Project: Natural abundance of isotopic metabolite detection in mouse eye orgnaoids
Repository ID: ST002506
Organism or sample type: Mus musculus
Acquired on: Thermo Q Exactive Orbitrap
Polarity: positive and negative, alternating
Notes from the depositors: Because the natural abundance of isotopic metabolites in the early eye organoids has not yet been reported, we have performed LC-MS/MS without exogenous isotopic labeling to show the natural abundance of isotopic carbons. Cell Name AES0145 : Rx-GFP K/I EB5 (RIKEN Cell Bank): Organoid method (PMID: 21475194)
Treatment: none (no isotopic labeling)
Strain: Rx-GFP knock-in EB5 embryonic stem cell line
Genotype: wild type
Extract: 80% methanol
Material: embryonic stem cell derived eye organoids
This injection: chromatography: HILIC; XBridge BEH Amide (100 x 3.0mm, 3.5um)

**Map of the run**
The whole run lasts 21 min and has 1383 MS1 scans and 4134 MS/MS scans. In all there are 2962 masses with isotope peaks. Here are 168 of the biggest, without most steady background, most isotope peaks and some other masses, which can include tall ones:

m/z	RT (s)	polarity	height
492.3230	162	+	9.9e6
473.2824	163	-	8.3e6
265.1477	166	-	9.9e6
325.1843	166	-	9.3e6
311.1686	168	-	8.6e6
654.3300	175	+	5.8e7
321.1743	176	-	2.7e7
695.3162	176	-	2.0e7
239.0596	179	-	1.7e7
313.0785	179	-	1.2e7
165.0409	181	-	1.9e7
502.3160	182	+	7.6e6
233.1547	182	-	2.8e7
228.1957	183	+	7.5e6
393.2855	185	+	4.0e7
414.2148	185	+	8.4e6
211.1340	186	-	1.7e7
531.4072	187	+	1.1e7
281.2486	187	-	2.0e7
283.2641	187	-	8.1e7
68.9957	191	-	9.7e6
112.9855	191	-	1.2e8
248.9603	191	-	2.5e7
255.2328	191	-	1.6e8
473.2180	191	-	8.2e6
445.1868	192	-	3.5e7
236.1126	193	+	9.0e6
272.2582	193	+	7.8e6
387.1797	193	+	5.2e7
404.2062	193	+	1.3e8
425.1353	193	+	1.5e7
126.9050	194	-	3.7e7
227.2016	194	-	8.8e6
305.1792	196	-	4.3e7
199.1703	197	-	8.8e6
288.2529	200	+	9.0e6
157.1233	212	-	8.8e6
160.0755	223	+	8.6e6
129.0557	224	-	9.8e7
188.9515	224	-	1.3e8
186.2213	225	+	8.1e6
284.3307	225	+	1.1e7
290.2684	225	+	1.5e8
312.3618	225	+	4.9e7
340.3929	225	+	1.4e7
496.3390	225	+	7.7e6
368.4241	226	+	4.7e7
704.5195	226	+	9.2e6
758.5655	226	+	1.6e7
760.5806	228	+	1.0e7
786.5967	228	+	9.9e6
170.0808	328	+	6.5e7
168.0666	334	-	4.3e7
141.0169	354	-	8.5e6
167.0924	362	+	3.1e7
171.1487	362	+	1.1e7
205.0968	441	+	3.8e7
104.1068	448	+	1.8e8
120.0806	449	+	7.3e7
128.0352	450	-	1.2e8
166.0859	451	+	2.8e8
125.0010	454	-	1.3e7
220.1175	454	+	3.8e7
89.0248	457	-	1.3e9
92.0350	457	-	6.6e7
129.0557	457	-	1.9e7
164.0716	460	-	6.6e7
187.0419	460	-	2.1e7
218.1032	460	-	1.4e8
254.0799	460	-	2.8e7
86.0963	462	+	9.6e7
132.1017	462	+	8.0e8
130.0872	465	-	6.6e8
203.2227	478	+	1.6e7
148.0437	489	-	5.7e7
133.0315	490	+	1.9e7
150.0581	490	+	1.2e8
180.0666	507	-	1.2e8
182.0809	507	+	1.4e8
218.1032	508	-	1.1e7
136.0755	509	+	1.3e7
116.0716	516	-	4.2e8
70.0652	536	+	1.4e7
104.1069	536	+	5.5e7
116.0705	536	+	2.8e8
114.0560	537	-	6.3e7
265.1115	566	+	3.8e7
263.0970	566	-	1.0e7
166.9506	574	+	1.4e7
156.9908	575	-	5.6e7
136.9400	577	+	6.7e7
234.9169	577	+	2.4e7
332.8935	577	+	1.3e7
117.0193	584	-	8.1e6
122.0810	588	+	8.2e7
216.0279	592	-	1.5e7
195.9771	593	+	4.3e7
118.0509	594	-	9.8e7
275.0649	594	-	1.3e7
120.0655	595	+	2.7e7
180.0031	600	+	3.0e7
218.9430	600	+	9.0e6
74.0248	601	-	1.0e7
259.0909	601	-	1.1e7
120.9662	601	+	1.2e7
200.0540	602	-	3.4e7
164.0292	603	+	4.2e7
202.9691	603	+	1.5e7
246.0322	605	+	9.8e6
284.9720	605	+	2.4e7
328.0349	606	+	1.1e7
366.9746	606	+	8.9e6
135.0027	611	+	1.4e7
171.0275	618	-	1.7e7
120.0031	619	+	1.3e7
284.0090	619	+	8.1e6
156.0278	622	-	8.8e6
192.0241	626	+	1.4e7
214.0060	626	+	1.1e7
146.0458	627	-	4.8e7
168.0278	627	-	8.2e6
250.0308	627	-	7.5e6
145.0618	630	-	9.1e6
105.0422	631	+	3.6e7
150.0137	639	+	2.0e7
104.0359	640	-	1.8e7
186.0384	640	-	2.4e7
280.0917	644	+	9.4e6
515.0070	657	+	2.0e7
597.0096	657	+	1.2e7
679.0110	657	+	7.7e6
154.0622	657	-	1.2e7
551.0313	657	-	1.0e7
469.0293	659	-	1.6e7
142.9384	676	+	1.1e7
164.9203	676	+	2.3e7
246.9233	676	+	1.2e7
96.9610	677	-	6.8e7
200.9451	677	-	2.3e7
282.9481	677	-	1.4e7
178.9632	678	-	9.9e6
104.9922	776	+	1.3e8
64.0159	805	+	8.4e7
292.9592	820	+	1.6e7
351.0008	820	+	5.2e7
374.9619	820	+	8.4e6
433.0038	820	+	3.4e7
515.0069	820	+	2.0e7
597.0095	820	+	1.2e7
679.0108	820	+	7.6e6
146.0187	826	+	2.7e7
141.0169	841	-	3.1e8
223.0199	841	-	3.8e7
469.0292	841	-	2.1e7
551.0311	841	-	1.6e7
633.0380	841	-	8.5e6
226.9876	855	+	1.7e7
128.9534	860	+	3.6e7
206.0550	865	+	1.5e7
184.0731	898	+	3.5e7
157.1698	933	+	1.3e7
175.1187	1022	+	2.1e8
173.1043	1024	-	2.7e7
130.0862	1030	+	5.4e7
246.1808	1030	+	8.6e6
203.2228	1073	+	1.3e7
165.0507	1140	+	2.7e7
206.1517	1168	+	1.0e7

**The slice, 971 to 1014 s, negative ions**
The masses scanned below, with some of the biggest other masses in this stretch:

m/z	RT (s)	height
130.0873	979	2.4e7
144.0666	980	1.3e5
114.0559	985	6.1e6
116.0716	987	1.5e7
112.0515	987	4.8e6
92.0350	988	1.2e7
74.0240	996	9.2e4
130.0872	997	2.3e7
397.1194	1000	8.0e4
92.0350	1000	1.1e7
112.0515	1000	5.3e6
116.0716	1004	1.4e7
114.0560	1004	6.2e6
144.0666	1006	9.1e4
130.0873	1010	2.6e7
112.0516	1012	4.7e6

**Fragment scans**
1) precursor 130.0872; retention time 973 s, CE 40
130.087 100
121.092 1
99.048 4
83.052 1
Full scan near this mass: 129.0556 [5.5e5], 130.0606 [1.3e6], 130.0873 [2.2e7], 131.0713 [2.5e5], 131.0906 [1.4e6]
Tentative composition C6H12NO2-.

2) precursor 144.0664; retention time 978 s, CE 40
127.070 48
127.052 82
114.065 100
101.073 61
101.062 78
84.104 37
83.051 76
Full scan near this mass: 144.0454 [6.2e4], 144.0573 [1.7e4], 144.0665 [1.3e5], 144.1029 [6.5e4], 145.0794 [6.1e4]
Tentative composition C6H10NO3-. Much of the strong signal is not assigned to this ion. The spectrum may be mixed.

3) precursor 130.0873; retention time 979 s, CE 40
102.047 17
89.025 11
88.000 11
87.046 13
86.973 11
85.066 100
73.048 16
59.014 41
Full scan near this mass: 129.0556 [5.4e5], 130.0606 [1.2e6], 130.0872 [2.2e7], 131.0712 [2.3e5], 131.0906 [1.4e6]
Assigned ions: 87.046 C4H7O2-, 85.066 C5H9O-, 59.014 C2H3O2-. Ion formula C6H12NO2-; adduct and structure open.

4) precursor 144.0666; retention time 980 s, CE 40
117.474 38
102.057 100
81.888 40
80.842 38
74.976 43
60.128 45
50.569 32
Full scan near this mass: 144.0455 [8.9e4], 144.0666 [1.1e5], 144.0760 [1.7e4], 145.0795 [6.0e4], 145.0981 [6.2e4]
Precursor loses C2H2O to 102.057. Likely formula C6H11NO3 ([M-H]-, ion C6H10NO3-). Much of the strong signal is not assigned to this ion. The spectrum may be mixed.

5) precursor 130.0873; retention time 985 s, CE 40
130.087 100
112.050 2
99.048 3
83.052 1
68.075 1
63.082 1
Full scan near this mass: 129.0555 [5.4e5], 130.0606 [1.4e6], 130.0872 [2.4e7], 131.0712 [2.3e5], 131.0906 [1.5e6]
Ion formula C6H12NO2-; adduct and structure open.

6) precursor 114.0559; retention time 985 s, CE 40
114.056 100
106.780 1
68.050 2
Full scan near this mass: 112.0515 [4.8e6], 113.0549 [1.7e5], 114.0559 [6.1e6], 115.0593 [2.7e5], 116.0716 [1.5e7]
Precursor loses CH2O2 to 68.050. Ion formula C5H8NO2-; adduct and structure open. This scan alone may not settle the call.

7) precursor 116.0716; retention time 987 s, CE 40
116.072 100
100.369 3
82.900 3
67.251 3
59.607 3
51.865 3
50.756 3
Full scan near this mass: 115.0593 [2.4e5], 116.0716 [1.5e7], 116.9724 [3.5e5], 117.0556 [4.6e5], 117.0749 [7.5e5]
Ion formula C5H10NO2-; adduct and structure open. This scan alone may not settle the call.

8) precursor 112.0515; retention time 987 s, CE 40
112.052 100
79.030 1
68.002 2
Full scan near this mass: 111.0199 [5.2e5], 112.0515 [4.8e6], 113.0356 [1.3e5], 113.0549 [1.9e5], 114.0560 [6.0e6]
Likely formula C4H7N3O ([M-H]-, ion C4H6N3O-). This scan alone may not settle the call.

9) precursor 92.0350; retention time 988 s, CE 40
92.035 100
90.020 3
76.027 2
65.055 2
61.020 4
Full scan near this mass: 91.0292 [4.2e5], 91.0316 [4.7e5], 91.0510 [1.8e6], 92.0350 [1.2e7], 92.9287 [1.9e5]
Tentative composition C2H6NO3-. This scan alone may not settle the call.

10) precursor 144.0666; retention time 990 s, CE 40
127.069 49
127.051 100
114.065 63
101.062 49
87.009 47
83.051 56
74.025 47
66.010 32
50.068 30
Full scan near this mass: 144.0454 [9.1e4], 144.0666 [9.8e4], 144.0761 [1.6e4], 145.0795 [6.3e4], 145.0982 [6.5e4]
Ion formula C6H10NO3-; adduct and structure open. The spectrum may be mixed.

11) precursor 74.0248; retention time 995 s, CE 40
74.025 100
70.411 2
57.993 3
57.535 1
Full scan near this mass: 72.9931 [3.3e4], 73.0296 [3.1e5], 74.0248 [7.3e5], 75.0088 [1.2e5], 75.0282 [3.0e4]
Tentative composition C2H4NO2-. This ion alone may not settle the call.

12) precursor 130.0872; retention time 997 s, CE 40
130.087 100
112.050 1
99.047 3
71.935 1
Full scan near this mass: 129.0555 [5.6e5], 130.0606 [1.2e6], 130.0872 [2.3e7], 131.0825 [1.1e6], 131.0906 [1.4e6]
Ion formula C6H12NO2-; adduct and structure open.

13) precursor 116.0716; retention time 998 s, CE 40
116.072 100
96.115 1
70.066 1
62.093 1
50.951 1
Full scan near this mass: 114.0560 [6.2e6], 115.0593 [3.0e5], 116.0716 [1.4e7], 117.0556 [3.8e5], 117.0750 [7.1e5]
Precursor loses CH2O2 to 70.066. Ion formula C5H10NO2-; adduct and structure open.

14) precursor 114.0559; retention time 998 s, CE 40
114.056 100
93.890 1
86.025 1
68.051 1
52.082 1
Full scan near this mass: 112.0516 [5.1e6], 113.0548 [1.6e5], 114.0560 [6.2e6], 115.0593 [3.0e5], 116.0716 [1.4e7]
Ion formula C5H8NO2-; adduct and structure open.

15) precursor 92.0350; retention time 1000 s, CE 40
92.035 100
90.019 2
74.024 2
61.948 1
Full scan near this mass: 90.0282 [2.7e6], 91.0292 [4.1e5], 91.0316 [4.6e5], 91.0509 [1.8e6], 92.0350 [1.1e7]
Precursor loses H2O to 74.024. Tentative composition C2H6NO3-.

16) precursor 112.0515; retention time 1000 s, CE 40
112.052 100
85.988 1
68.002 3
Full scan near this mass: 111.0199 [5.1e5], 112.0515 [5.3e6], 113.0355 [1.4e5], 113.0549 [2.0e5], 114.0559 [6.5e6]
Likely formula C4H7N3O ([M-H]-, ion C4H6N3O-). This scan alone may not settle the call.

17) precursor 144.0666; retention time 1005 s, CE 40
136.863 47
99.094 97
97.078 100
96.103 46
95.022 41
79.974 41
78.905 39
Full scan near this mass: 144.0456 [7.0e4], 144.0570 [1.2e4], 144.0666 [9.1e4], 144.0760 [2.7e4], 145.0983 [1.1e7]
Likely formula C6H11NO3 ([M-H]-, ion C6H10NO3-). Much of the strong signal is not assigned to this ion. The spectrum may be mixed.

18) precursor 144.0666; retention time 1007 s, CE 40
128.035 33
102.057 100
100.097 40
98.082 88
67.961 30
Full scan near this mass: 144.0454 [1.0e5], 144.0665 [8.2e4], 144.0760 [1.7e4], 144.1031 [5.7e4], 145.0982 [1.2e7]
Precursor loses C2H2O to 102.057. Assigned ions: 128.035 C5H6NO3-, 102.057 C4H8NO2-. Likely formula C6H11NO3 ([M-H]-, ion C6H10NO3-). Much of the strong signal is not assigned to this ion. The spectrum may be mixed.

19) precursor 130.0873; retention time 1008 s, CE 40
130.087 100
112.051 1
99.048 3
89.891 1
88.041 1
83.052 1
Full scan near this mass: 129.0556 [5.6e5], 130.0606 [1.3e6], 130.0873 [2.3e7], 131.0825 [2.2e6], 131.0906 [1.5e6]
Precursor loses C3H6 to 88.041. Ion formula C6H12NO2-; adduct and structure open.

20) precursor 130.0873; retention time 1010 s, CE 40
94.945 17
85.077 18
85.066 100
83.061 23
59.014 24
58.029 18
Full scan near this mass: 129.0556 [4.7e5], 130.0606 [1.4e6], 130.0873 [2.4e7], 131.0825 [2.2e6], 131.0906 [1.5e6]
Fragments: 85.066 C5H9O-, 59.014 C2H3O2-, 58.029 C2H4NO-. Ion formula C6H12NO2-; adduct and structure open.

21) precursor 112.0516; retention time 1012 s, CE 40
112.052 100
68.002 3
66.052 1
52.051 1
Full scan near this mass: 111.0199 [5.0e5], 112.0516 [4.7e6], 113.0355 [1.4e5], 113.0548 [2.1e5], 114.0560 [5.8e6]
Likely formula C4H7N3O ([M-H]-, ion C4H6N3O-).

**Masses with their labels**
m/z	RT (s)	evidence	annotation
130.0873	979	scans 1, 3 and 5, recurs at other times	tentatively C6H12NO2- (perhaps background, or a peak's tail)
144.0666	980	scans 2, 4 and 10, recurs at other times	probably C6H11NO3 [M-H]- (the spectrum may be mixed) (perhaps background, or a peak's tail)
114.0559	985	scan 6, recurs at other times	probably C5H8NO2- (perhaps background, or a peak's tail)
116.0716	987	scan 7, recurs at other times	probably C5H10NO2- (perhaps background, or a peak's tail)
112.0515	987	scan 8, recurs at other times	probably C4H7N3O [M-H]- (perhaps background, or a peak's tail)
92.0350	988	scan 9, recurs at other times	tentatively C2H6NO3- (perhaps background, or a peak's tail)
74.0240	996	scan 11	tentatively C2H4NO2-
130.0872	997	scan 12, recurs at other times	probably C6H12NO2- (perhaps background, or a peak's tail)
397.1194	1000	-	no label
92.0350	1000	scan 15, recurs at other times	tentatively C2H6NO3- (perhaps background, or a peak's tail)
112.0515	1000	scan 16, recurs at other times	probably C4H7N3O [M-H]- (perhaps background, or a peak's tail)
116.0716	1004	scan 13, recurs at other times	probably C5H10NO2- (perhaps background, or a peak's tail)
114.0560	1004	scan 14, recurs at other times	C5H8NO2- (perhaps background, or a peak's tail)
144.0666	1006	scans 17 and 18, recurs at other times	probably C6H11NO3 [M-H]- (the spectrum may be mixed) (perhaps background, or a peak's tail)
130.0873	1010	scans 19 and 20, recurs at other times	probably C6H12NO2- (perhaps background, or a peak's tail)
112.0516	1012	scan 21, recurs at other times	probably C4H7N3O [M-H]- (perhaps background, or a peak's tail)